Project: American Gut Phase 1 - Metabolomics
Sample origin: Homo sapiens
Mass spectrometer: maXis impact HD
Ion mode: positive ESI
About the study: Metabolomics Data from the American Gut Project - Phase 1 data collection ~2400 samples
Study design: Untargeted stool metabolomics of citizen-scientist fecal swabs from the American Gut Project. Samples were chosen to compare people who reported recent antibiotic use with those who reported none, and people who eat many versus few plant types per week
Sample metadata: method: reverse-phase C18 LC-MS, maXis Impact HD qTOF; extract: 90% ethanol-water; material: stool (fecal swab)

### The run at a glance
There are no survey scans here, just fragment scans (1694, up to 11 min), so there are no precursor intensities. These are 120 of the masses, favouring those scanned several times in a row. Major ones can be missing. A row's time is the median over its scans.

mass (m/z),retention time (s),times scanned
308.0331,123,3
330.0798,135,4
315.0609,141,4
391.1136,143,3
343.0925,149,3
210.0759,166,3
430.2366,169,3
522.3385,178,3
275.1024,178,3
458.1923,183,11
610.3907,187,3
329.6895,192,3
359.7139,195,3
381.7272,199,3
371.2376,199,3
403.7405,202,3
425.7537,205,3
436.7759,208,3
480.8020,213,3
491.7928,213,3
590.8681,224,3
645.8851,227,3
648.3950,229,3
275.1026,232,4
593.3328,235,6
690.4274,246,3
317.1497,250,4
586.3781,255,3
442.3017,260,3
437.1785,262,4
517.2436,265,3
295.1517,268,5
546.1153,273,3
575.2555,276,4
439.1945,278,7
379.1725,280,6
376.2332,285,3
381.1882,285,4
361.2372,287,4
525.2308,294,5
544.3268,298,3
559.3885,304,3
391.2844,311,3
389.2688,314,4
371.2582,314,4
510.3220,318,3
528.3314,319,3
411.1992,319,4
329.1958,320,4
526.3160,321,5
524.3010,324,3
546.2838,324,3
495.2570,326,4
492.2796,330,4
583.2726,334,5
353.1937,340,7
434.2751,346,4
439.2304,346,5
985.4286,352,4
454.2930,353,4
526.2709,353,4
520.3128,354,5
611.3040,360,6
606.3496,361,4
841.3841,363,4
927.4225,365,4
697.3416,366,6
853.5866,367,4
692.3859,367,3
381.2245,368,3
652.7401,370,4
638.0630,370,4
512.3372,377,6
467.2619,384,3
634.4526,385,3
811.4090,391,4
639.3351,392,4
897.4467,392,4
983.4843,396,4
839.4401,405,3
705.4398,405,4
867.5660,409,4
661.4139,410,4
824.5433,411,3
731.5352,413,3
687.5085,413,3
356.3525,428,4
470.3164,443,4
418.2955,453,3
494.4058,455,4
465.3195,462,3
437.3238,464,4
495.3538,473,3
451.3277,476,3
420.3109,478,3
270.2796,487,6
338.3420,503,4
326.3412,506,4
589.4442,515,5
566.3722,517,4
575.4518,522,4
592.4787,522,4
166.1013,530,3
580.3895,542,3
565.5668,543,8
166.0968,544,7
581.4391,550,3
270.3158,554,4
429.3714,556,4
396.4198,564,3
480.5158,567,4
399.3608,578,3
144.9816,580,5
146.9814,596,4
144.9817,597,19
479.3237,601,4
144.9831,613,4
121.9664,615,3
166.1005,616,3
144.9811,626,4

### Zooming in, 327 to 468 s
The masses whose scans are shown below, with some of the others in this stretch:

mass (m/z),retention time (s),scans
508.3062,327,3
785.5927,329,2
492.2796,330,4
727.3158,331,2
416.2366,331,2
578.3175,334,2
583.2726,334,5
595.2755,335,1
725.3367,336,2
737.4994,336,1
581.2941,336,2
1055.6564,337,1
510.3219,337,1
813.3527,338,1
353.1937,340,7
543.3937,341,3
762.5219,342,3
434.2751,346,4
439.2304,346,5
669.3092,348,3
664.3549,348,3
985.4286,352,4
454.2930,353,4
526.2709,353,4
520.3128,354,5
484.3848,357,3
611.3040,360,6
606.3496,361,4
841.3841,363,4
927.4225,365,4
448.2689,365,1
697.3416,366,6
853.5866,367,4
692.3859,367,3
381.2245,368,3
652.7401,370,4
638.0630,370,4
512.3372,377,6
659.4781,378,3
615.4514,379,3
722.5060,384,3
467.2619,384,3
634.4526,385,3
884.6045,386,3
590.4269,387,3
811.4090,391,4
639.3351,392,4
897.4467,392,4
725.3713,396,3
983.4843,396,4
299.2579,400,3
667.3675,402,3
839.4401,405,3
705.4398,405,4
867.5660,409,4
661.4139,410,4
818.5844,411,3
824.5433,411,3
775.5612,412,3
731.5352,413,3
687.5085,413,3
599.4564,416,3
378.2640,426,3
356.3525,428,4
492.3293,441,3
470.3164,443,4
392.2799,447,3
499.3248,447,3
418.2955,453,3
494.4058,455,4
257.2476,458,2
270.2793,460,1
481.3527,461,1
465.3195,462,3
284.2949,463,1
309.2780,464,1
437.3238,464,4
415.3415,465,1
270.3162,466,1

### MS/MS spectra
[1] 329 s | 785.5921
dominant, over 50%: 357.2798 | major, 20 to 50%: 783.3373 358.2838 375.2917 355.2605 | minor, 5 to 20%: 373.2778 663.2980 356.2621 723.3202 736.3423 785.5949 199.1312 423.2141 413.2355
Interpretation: Tentative composition C48H81O8+.

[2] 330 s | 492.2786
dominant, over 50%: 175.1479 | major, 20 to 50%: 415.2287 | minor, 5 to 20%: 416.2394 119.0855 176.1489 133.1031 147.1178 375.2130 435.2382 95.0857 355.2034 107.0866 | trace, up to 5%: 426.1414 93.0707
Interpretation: C23H42NO10+; most likely C23H38O10 as [M+NH4]+. No structure assigned. A better scan would help confirm this. Estimated probability 0.87.
Peak formulas, by exact mass: 416.2394 C21H36O8+• | 175.1479 C13H19+ | 119.0855 C9H11+ | 95.0857 C7H11+

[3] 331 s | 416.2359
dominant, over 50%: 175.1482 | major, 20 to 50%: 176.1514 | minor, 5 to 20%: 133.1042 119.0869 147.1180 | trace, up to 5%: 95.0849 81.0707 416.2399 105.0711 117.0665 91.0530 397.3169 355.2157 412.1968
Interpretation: [M+H]+ of C23H33N3O2S; best candidate, uncertain: Cc1cc(C(C)(C)C)cc(C)c1CN1CCN(c2ccc(S(N)(=O)=O)cc2)CC1. Estimated probability 0.51.
Ranked candidates for C23H33N3O2S [M+H]+: 0.51 Cc1cc(C(C)(C)C)cc(C)c1CN1CCN(c2ccc(S(N)(=O)=O)cc2)CC1 | 0.49 not listed
Peak formulas, by exact mass: 416.2399 C23H34N3O2S+ precursor | 175.1482 C13H19+ | 95.0849 C7H11+ | 81.0707 C6H9+

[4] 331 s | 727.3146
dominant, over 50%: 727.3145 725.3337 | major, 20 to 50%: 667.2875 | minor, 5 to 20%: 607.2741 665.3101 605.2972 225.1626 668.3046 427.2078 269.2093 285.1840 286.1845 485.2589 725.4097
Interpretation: Tentative composition C33H52NaO16+. A better scan would help confirm this.

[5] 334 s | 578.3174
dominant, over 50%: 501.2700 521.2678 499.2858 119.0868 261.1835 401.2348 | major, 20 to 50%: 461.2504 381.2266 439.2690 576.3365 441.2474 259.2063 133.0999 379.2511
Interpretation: Tentative composition C27H48NO12+. A better scan would help confirm this.

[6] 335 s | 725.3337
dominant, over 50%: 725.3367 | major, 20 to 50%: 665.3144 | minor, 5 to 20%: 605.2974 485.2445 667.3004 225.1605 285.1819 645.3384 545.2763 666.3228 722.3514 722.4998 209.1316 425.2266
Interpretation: Tentative composition C34H54NaO15+. A better scan would help confirm this.

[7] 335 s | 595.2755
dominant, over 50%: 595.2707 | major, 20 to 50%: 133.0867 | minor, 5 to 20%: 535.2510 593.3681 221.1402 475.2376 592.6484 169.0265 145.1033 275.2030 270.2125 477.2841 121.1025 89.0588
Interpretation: Tentative composition C28H44NaO12+. A better scan would help confirm this.

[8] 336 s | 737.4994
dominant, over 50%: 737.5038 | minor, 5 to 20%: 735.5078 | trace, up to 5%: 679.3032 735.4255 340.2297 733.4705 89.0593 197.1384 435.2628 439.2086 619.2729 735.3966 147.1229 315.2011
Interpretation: Tentative composition C36H74NaO13+. Another ion of the same compound would help confirm this.

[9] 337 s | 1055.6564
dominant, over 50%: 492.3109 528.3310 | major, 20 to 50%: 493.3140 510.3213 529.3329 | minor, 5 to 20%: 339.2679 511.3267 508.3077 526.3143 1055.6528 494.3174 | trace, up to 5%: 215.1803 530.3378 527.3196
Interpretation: Tentative composition C62H91N2O12+. Estimated probability 0.72.
Peak formulas, by exact mass: 510.3213 C31H44NO5+ | 492.3109 C31H42NO4+ | 339.2679 C24H35O+ | 215.1803 C16H23+

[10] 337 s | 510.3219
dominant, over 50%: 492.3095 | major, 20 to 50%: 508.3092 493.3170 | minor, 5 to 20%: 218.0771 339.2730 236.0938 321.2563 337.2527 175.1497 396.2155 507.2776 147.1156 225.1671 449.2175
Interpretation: Tentative composition C31H44NO5+. Estimated probability 0.63.
Peak formulas, by exact mass: 493.3170 C31H43NO4+• | 492.3095 C31H42NO4+ loss of H2O | 396.2155 C24H30NO4+ loss of C7H14O | 337.2527 C24H33O+ loss of C7H11NO4 | 321.2563 C24H33+ loss of C7H11NO5 | 147.1156 C11H15+

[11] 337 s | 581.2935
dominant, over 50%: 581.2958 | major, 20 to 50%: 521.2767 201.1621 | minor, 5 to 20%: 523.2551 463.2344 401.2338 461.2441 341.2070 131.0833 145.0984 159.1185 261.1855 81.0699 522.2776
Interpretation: Tentative composition C28H46NaO11+. Estimated probability 0.81.
Peak formulas, by exact mass: 581.2958 C28H46NaO11+ precursor | 521.2767 C28H41O9+ | 463.2344 C25H35O8+ | 341.2070 C20H30NaO3+ | 261.1855 C17H25O2+ | 81.0699 C6H9+

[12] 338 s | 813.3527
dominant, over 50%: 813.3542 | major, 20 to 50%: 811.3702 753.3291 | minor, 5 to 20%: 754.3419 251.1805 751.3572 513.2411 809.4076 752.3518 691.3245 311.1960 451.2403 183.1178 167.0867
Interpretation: Losses from the precursor: C2H4O2 to 753.3291. Formula: undetermined. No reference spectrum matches.

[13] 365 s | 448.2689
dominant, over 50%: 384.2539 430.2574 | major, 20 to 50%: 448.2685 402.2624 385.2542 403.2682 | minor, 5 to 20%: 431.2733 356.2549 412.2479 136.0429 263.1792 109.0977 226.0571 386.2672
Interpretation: The ion is C25H38NO6+. Estimated probability 0.96.
Peak formulas, by exact mass: 448.2685 C25H38NO6+ precursor | 430.2574 C25H36NO5+ loss of H2O | 412.2479 C25H34NO4+ loss of 2 H2O | 402.2624 C24H36NO4+ loss of CH2O2 | 386.2672 C24H36NO3+ loss of CH2O3 | 384.2539 C24H34NO3+ loss of CH2O2 + H2O

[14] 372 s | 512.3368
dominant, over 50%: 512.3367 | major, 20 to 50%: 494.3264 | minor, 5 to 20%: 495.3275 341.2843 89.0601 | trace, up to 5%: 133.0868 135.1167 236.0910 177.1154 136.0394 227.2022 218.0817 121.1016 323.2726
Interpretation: C31H46NO5+; most likely C31H45NO5 as [M+H]+. No structure assigned. Estimated probability 0.95.
Ranked candidates for C31H45NO5 [M+H]+: 0.15 CC(CCC(=O)Nc1ccc(O)c(C(=O)O)c1)C1CCC2C3CCC4CC(O)CCC4(C)C3CCC12C (in silico) | 0.03 CC(CCC(=O)Nc1ccc(O)c(C(=O)O)c1)C1CCC2C3C(O)CC4CCCCC4(C)C3CCC12C | 0.82 not listed
Peak formulas, by exact mass: 512.3367 C31H46NO5+ precursor | 494.3264 C31H44NO4+ loss of H2O | 341.2843 C24H37O+ loss of C7H9NO4 | 323.2726 C24H35+ loss of C7H11NO5 | 236.0910 C12H14NO4+ | 218.0817 C12H12NO3+ | 177.1154 C11H15NO+• | 136.0394 C7H6NO2+ | 135.1167 C10H15+ | 121.1016 C9H13+

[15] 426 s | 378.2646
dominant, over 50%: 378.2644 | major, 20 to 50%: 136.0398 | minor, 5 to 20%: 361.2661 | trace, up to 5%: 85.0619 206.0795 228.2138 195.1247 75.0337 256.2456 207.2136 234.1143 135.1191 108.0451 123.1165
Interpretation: The ion is C22H36NO4+. Estimated probability 0.91.
Peak formulas, by exact mass: 378.2644 C22H36NO4+ precursor | 206.0795 C11H12NO3+ loss of C11H24O | 195.1247 C11H17NO2+• | 136.0398 C7H6NO2+ | 123.1165 C9H15+ | 108.0451 C6H6NO+

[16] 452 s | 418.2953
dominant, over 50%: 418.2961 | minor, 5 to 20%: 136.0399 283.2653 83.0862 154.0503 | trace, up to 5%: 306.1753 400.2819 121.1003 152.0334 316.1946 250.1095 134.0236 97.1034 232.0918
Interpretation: The ion is C25H40NO4+. Estimated probability 0.93.
Peak formulas, by exact mass: 418.2961 C25H40NO4+ precursor | 400.2819 C25H38NO3+ loss of H2O | 154.0503 C7H8NO3+ | 152.0334 C7H6NO3+ | 136.0399 C7H6NO2+ | 134.0236 C7H4NO2+ | 121.1003 C9H13+ | 83.0862 C6H11+

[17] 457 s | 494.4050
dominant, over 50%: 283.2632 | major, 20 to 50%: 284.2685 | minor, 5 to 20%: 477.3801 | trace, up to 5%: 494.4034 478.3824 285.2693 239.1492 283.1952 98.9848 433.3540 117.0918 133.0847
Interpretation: The ion is C26H56NO7+. Some main peaks are unassigned, so the spectrum may be mixed.

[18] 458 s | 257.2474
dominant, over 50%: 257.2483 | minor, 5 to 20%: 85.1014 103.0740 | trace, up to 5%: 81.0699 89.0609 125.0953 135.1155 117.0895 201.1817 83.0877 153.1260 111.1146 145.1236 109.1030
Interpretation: The ion is C16H33O2+.

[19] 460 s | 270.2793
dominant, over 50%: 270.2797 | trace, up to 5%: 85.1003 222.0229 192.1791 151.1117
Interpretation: The ion is C17H36NO+.

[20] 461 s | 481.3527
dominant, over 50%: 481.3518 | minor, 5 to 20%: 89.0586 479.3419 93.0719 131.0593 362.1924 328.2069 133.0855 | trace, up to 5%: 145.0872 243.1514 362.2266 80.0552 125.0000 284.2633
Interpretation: Tentative composition C26H50NaO6+. Another ion of the same compound would help confirm this.

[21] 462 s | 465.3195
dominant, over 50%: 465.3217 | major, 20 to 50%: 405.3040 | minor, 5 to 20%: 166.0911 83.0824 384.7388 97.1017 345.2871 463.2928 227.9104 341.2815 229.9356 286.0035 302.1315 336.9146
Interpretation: Tentative composition C27H45O6+. A better scan would help confirm this.

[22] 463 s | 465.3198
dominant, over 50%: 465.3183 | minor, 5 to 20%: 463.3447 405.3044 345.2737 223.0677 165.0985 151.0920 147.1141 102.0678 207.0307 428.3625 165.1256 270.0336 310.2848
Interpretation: Tentative composition C27H45O6+. A better scan would help confirm this.

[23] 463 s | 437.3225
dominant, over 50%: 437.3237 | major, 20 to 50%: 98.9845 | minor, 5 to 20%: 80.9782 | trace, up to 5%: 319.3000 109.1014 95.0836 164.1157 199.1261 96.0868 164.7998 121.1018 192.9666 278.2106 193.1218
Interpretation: Tentative composition C24H46NaO5+. Another ion of the same compound would help confirm this. Estimated probability 0.60.
Peak formulas, by exact mass: 437.3237 C24H46NaO5+ precursor | 319.3000 C22H39O+ | 193.1218 C12H17O2+ | 121.1018 C9H13+ | 109.1014 C8H13+

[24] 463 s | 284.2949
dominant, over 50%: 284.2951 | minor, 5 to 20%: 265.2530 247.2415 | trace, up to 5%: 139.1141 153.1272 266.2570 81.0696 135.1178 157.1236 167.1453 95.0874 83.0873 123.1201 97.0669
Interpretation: Tentative composition C18H38NO+.

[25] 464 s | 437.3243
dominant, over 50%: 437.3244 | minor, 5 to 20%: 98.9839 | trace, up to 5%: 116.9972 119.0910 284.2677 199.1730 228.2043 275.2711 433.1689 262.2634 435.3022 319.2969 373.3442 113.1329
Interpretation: Tentative composition C24H46NaO5+. Another ion of the same compound would help confirm this. Estimated probability 0.67.
Peak formulas, by exact mass: 437.3244 C24H46NaO5+ precursor | 113.1329 C8H17+

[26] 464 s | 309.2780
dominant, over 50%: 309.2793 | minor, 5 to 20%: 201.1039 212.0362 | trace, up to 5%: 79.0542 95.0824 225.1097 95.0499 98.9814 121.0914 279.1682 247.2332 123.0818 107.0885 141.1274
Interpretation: The ion is C20H37O2+. A better scan would help confirm this.

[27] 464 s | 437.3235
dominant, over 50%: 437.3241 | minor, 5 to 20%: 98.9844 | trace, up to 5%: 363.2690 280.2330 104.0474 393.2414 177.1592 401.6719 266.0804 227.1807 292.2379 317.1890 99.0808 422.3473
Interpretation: Tentative composition C24H46NaO5+. Another ion of the same compound would help confirm this. Estimated probability 0.68.
Peak formulas, by exact mass: 437.3241 C24H46NaO5+ precursor | 99.0808 C6H11O+

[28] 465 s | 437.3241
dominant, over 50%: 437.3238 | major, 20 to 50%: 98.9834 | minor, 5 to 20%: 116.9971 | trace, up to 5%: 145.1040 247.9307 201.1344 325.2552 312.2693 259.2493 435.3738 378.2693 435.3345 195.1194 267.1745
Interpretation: Tentative composition C24H46NaO5+. Another ion of the same compound would help confirm this. Estimated probability 0.68.

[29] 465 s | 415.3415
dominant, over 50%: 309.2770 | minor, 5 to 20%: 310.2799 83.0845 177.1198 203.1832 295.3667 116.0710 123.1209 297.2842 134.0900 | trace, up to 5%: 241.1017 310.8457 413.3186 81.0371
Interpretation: C24H47O5+; most likely C24H46O5 as [M+H]+. No structure assigned. Estimated probability 0.75.
Ranked candidates for C24H46O5 [M+H]+: 0.38 2-[2-(2-hydroxyethoxy)ethoxy]ethyl (Z)-octadec-9-enoate, CCCCCCCCC=CCCCCCCCC(=O)OCCOCCOCCO | 0.03 2-(hydroxymethyl)-5-[(E)-octadec-14-enoxy]oxane-3,4-diol, CCCC=CCCCCCCCCCCCCCOC1COC(CO)C(O)C1O | 0.59 not listed
Peak formulas, by exact mass: 309.2770 C20H37O2+ loss of C4H10O3 | 83.0845 C6H11+

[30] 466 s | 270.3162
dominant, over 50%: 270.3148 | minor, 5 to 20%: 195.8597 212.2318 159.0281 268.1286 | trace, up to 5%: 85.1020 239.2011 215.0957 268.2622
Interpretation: Tentative composition C18H40N+.

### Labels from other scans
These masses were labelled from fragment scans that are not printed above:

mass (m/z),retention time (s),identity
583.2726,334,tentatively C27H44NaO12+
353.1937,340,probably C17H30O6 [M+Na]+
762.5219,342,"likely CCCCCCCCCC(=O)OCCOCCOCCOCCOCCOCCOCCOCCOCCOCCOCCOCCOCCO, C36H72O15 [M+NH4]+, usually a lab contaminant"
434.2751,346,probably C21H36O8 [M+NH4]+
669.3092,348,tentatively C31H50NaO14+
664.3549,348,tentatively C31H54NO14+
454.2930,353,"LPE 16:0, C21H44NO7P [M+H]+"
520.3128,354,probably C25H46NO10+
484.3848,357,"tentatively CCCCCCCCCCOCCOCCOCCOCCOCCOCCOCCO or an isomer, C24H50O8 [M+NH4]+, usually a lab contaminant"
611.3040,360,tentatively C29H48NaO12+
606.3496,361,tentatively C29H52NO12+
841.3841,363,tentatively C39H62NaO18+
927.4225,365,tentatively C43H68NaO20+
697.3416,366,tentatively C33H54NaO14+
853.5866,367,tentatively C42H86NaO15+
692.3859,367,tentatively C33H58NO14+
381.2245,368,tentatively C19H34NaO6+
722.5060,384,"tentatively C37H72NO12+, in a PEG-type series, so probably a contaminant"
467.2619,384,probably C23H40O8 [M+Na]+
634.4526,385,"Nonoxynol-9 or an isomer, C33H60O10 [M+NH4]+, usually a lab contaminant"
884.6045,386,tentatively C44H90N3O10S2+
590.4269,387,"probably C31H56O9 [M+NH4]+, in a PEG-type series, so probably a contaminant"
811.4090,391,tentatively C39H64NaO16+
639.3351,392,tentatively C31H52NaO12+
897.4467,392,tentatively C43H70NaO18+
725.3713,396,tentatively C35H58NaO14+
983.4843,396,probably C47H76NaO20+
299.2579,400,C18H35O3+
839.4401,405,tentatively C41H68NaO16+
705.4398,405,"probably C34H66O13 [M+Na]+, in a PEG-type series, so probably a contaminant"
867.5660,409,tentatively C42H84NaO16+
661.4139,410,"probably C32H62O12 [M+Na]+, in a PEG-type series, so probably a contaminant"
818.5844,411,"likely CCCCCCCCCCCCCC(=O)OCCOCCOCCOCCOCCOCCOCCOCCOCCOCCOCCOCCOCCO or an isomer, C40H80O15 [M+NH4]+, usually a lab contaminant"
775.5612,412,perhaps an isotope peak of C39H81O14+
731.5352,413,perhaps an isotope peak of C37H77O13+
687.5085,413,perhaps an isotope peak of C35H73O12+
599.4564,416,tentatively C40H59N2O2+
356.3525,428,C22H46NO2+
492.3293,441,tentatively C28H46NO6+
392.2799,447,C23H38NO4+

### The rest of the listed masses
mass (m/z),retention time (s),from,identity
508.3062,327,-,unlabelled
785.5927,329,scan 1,tentatively C48H81O8+
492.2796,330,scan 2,probably C23H38O10 [M+NH4]+
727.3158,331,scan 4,tentatively C33H52NaO16+
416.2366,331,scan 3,"tentatively Cc1cc(C(C)(C)C)cc(C)c1CN1CCN(c2ccc(S(N)(=O)=O)cc2)CC1, C23H33N3O2S [M+H]+"
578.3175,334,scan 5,tentatively C27H48NO12+
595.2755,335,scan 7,tentatively C28H44NaO12+
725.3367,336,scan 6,tentatively C34H54NaO15+
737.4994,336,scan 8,tentatively C36H74NaO13+
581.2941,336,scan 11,tentatively C28H46NaO11+
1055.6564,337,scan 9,tentatively C62H91N2O12+
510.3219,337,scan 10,tentatively C31H44NO5+
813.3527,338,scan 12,unlabelled
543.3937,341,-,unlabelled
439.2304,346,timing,probably [M+Na]+ of the molecule that gives 434.2751 (C21H36O8)
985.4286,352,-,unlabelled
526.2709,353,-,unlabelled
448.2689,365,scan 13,C25H38NO6+
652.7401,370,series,"probably a PEG-type polymer or detergent, in a series with steps of C2H4O"
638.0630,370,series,"probably a PEG-type polymer or detergent, in a series with steps of C2H4O"
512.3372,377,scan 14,probably C31H45NO5 [M+H]+
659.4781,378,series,"probably a PEG-type polymer or detergent, in a series with steps of C2H4O"
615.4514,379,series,"probably a PEG-type polymer or detergent, in a series with steps of C2H4O"
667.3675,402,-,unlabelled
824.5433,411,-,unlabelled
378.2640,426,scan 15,C22H36NO4+
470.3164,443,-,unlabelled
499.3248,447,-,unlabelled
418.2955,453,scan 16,C25H40NO4+
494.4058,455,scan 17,probably C26H56NO7+ (the spectrum may be mixed)
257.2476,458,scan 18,probably C16H33O2+
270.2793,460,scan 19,probably C17H36NO+
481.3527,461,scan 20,tentatively C26H50NaO6+
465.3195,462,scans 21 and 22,tentatively C27H45O6+
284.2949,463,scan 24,tentatively C18H38NO+
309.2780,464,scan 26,probably C20H37O2+
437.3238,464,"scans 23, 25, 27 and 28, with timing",probably [M+Na]+ of the molecule that gives 415.3415 (C24H46O5)
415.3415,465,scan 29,probably C24H46O5 [M+H]+
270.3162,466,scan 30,tentatively C18H40N+

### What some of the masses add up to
- At 346 s, 2 masses probably come from one molecule, C21H36O8: 434.2751 [M+NH4]+ and 439.2304 [M+Na]+.
- At 465 s, 2 masses probably come from one molecule, C24H46O5: 415.3415 [M+H]+ and 437.3238 [M+Na]+.